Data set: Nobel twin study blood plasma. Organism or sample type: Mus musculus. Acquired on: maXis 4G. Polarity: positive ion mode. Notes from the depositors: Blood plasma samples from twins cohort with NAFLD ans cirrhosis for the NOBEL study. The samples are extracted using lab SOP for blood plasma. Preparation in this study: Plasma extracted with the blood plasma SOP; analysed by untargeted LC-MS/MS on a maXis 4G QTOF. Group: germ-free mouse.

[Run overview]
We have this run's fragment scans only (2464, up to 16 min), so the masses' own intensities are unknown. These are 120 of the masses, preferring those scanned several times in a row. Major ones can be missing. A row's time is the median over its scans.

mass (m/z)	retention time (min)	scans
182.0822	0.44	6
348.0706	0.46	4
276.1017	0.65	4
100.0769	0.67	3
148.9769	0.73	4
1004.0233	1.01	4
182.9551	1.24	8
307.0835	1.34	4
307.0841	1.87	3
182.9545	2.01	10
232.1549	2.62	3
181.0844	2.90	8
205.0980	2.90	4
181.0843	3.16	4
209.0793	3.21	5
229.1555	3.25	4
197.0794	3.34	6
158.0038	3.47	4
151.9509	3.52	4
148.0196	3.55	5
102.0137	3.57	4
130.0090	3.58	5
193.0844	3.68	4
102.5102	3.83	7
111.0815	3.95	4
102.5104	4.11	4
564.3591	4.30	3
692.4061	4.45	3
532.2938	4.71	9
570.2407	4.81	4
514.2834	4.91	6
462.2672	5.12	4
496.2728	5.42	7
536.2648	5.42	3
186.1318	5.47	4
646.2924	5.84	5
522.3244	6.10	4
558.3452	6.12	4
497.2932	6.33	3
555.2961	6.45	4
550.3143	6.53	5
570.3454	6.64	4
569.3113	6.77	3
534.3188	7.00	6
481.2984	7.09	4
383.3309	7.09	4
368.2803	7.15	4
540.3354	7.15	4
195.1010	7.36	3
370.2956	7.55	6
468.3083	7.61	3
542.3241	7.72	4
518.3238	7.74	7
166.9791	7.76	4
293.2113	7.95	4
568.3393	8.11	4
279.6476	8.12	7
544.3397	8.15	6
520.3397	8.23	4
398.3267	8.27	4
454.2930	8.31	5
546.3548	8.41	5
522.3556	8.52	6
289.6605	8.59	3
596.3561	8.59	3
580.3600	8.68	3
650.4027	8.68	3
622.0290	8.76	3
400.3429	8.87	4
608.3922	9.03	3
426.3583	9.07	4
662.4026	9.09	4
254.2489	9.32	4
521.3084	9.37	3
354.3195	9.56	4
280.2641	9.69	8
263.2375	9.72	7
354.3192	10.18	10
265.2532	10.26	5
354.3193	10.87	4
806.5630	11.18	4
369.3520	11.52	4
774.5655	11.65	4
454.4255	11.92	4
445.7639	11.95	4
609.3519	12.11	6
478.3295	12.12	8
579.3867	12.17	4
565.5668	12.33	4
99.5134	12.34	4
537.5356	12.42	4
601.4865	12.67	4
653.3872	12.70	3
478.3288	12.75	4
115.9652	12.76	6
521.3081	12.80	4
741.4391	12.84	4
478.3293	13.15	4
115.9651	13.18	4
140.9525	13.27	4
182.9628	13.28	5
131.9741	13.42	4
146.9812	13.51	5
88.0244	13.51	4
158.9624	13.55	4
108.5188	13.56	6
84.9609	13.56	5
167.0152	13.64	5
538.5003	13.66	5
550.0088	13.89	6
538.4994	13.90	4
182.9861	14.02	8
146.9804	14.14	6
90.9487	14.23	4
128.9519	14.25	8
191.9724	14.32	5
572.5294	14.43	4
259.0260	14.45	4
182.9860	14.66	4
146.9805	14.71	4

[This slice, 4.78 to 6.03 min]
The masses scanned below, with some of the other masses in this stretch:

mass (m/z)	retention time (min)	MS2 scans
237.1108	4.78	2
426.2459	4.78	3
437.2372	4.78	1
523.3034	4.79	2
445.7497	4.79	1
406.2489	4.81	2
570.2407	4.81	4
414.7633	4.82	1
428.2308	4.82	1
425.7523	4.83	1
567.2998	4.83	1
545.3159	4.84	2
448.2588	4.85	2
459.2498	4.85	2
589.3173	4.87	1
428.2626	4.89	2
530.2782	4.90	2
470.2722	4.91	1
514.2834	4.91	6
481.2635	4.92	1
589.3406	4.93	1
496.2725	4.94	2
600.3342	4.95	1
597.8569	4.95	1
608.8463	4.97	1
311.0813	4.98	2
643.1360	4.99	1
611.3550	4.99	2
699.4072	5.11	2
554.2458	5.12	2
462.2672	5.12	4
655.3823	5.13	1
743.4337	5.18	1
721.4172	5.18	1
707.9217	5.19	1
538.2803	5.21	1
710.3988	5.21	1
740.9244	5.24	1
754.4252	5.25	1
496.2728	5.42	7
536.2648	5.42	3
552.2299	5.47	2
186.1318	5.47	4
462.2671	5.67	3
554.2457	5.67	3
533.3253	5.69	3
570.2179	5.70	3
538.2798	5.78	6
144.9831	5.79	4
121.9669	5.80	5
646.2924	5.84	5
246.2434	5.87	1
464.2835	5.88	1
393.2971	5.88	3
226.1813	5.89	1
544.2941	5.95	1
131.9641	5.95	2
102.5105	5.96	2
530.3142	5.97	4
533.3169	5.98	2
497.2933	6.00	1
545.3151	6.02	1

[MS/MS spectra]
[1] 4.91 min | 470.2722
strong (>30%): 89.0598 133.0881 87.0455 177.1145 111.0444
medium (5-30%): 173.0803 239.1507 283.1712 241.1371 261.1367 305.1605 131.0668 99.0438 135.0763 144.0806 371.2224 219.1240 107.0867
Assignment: No formula scored well. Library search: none.

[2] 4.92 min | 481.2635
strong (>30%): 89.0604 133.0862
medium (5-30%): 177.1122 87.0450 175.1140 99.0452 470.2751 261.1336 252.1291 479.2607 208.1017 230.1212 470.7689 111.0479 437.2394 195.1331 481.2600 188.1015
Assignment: Likely decaethylene glycol, OCCOCCOCCOCCOCCOCCOCCOCCOCCOCCO (C20H42O11, [M+Na]+). A better scan would help confirm this. (p = 0.75).
Structure candidates for C20H42O11 [M+Na]+, most likely first: decaethylene glycol, OCCOCCOCCOCCOCCOCCOCCOCCOCCOCCO (75%); none of these (25%)
Fragment ions: 481.2600 = precursor; 177.1122 = C8H17O4+; 133.0862 = C6H13O3+; 99.0452 = C5H7O2+; 89.0604 = C4H9O2+; 87.0450 = C4H7O2+

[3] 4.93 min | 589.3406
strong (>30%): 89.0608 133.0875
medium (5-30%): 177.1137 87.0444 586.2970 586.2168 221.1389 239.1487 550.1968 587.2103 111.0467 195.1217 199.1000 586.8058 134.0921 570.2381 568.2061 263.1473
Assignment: Ion formula probably C26H53O14+. A better scan would help confirm this. (p = 0.72).
Fragment ions: 221.1389 = C10H21O5+; 177.1137 = C8H17O4+; 133.0875 = C6H13O3+; 89.0608 = C4H9O2+; 87.0444 = C4H7O2+

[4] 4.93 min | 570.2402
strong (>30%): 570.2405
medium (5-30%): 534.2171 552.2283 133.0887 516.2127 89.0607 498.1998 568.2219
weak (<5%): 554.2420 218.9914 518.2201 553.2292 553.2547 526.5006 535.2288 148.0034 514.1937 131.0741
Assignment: Neutral losses: 3 H2O to 516.2127. No formula scored well. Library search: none.

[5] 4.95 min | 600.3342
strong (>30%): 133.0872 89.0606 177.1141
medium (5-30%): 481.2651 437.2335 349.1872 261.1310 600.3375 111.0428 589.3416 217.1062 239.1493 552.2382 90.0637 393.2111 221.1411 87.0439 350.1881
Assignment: No formula scored well. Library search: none.

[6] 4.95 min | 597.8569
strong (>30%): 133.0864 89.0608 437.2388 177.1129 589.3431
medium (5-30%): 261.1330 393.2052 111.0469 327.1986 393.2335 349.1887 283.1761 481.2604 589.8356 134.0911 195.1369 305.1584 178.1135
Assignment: No formula scored well. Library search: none.

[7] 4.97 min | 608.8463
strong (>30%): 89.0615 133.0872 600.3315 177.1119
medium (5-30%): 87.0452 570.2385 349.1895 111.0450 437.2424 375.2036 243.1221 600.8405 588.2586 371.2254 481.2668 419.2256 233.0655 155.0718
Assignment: No formula scored well. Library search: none.

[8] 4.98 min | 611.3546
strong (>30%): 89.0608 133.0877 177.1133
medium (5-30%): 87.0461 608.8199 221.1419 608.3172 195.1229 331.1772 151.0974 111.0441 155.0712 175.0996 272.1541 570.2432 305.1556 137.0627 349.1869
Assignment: Ion formula probably C34H52NaO8+. A better scan would help confirm this. (p = 0.80).
Fragment ions: 331.1772 = C16H27O7+; 305.1556 = C21H21O2+; 195.1229 = C8H19O5+; 155.0712 = C8H11O3+; 151.0974 = C6H15O4+; 111.0441 = C6H7O2+

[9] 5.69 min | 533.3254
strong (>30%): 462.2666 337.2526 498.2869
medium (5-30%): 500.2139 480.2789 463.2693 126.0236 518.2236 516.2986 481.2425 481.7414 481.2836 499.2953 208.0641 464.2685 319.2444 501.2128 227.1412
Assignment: [M+NH4]+ of C26H45NO7S; probably Taurocholic acid, CC(CCC(=O)NCCS(=O)(=O)O)C1CCC2C3C(O)CC4CC(O)CCC4(C)C3CC(O)C12C or a near isomer. (p = 0.82). Class: Steroids and steroid derivatives.
Structure candidates for C26H45NO7S [M+NH4]+, most likely first: Taurocholic acid, CC(CCC(=O)NCCS(=O)(=O)O)C1CCC2C3C(O)CC4CC(O)CCC4(C)C3CC(O)C12C (43%); CC(CCC(=O)NCCS(=O)(=O)O)C1CCC2C3(O)CCC4CC(O)CCC4(C)C3CC(O)C12C (9%); CC(CCC(=O)NCCS(=O)(=O)O)C1CCC2C3C(O)CC4CC(O)CCC4(C)C3(O)CCC12C (5%); CC1CC(O)CC2CC(O)C3C(CC(O)C4(C)C(C(C)CCC(=O)NCCS(=O)(=O)O)CCC34)C12 (5%); CC(CCC(=O)NCCS(=O)(=O)O)C1C(O)CC2C3C(O)CC4CC(O)CCC4(C)C3CCC21C (4%); none of these (34%)
Fragment ions: 480.2789 = C26H42NO5S+ (loss of 2 H2O + NH3); 337.2526 = C16H37N2O3S+; 227.1412 = C11H19N2O3+; 126.0236 = C2H8NO3S+

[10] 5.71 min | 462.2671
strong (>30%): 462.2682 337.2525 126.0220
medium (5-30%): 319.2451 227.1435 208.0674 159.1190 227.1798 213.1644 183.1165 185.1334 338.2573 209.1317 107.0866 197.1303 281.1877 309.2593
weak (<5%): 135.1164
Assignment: Ion formula probably C26H40NO4S+. (p = 0.64).
Fragment ions: 462.2682 = precursor; 319.2451 = C24H31+; 309.2593 = C23H33+; 227.1798 = C17H23+; 227.1435 = C16H19O+; 213.1644 = C16H21+; 185.1334 = C14H17+; 126.0220 = C2H8NO3S+; 107.0866 = C8H11+

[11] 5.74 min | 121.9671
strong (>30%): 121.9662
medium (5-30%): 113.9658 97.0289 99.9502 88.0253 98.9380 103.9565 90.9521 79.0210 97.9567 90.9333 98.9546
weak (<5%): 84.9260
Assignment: Reads as inorganic or metal-containing ion. A better scan would help confirm this. (p = 0.78)

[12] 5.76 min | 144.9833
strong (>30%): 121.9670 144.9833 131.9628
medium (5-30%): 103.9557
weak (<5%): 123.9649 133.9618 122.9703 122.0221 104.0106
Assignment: Likely chromium adduct ion: CrC2H7NO3+. A better scan would help confirm this. (p = 0.81)

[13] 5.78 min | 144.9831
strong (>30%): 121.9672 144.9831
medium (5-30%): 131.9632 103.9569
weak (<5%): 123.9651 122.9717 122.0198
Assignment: Likely chromium adduct ion: CrC2H7NO3+. A better scan would help confirm this. (p = 0.81)

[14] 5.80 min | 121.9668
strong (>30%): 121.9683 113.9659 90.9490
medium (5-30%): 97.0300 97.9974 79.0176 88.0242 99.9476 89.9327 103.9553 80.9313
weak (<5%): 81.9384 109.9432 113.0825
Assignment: Reads as inorganic or metal-containing ion. (p = 0.80)

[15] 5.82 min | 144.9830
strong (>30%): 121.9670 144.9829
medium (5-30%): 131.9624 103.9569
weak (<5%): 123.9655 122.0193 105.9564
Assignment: Likely chromium adduct ion: CrC2H7NO3+. A better scan would help confirm this. (p = 0.80)

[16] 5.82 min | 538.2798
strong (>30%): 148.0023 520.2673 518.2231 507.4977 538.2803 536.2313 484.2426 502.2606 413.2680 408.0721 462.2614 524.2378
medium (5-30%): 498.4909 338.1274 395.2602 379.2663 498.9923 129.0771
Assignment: Neutral losses: 2 H2O to 502.2606. No formula scored well. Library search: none.

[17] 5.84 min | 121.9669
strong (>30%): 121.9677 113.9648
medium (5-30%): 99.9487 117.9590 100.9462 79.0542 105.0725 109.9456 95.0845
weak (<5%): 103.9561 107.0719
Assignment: Reads as inorganic or metal-containing ion. (p = 0.80)

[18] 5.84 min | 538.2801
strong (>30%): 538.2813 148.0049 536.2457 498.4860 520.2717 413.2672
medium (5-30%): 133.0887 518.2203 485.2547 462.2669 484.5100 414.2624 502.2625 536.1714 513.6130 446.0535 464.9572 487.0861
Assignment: Likely formula C26H45NO7S ([M+Na]+, ion C26H45NNaO7S+).

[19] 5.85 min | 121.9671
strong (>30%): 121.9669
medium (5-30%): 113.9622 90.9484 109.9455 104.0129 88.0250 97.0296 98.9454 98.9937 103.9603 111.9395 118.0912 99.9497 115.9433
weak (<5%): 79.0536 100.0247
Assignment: Reads as inorganic or metal-containing ion. A better scan would help confirm this. (p = 0.78)

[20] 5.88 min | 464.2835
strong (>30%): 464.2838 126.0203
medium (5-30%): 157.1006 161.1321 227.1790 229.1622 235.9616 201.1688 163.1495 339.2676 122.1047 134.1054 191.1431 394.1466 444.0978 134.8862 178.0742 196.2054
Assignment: Ion formula probably C26H42NO4S+. A better scan would help confirm this.

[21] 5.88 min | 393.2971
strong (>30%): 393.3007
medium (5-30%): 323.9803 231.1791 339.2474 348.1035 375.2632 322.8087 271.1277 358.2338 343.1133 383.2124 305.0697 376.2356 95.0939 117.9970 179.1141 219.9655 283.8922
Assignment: Ion formula probably C22H42NaO4+. This ion alone may not settle the call. Much of the strong signal is not assigned to this ion.

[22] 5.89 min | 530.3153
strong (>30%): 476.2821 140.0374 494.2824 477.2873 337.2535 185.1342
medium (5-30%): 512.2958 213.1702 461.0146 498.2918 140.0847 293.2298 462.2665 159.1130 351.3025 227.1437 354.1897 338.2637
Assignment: Ion formula probably C27H48NO7S+.

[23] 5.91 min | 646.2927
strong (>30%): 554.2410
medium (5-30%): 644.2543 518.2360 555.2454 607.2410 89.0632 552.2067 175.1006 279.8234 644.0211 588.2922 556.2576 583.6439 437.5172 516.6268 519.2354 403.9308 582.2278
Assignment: No formula scored well. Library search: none.

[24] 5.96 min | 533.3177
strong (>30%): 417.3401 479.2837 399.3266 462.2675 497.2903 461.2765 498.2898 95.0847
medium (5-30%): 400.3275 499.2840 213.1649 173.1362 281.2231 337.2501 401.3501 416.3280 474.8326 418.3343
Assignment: Ion formula probably C27H49O8S+. A better scan would help confirm this.

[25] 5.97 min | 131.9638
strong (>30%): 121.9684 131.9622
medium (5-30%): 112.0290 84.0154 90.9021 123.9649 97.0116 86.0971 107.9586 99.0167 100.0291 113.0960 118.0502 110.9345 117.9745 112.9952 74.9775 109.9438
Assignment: Reads as inorganic or metal-containing ion. A better scan would help confirm this. (p = 0.78)

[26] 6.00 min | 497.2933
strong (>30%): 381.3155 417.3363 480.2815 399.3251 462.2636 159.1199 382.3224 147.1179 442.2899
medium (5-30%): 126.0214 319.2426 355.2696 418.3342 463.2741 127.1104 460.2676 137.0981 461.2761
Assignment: Ion formula probably C27H45O6S+.

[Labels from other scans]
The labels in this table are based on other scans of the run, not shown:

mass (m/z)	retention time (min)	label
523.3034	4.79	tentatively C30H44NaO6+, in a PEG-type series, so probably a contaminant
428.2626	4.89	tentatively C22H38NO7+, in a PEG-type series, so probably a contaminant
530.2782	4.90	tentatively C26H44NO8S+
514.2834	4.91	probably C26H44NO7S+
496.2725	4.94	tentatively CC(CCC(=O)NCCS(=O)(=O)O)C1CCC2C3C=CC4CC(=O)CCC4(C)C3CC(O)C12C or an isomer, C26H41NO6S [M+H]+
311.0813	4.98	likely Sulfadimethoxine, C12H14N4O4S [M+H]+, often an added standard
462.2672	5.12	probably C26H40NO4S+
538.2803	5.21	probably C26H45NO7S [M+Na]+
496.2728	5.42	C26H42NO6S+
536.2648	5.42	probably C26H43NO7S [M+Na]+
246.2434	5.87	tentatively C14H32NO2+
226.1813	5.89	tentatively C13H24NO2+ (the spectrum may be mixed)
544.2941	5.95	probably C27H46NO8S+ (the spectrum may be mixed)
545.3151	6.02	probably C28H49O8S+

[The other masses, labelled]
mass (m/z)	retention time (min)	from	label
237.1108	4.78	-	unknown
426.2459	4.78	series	likely an ethoxylated polymer, in a series with steps of C2H4O
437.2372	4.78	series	likely an ethoxylated polymer, in a series with steps of C2H4O
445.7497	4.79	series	likely an ethoxylated polymer, in a series with steps of C2H4O
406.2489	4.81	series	likely an ethoxylated polymer, in a series with steps of C2H4O
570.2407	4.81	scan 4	unknown
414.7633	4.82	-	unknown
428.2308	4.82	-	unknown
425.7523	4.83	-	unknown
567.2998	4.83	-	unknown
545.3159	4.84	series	likely an ethoxylated polymer, in a series with steps of C2H4O
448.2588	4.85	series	likely an ethoxylated polymer, in a series with steps of C2H4O
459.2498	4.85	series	likely an ethoxylated polymer, in a series with steps of C2H4O
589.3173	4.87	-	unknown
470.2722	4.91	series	likely an ethoxylated polymer, in a series with steps of C2H4O
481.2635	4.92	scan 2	likely decaethylene glycol, C20H42O11 [M+Na]+, usually a lab contaminant
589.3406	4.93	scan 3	tentatively C26H53O14+, in a PEG-type series, so probably a contaminant
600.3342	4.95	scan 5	unknown
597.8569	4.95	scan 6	unknown
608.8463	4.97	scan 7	unknown
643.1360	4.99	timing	probably [2M+Na]+ of the molecule that gives 311.0813 (likely Sulfadimethoxine), often an added standard
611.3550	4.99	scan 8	tentatively C34H52NaO8+, in a PEG-type series, so probably a contaminant
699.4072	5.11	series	likely an ethoxylated polymer, in a series with steps of C2H4O
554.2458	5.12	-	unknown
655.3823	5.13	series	likely an ethoxylated polymer, in a series with steps of C2H4O
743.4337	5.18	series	likely an ethoxylated polymer, in a series with steps of C2H4O
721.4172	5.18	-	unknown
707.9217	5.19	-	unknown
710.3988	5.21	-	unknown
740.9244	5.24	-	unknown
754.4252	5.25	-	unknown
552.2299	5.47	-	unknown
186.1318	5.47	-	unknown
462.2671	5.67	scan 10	tentatively C26H40NO4S+
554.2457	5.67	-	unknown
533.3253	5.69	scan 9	likely Taurocholic acid or an isomer, C26H45NO7S [M+NH4]+
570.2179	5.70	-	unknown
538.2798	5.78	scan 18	probably C26H45NO7S [M+Na]+
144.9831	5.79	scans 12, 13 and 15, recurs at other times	probably a chromium adduct ion (perhaps background, or a peak's tail)
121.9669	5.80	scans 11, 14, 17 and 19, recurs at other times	probably an inorganic or metal-containing ion (perhaps background, or a peak's tail)
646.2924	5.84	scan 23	unknown
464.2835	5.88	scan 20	tentatively C26H42NO4S+
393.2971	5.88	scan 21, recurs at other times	tentatively C22H42NaO4+ (the spectrum may be mixed) (perhaps background, or a peak's tail)
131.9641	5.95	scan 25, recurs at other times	probably an inorganic or metal-containing ion (perhaps background, or a peak's tail)
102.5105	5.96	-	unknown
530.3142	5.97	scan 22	tentatively C27H48NO7S+
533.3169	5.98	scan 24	tentatively C27H49O8S+
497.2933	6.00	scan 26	tentatively C27H45O6S+

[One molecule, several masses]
- At 4.98 min, 2 masses probably come from one molecule, likely Sulfadimethoxine (C12H14N4O4S), often an added standard: 311.0813 [M+H]+ and 643.1360 [2M+Na]+.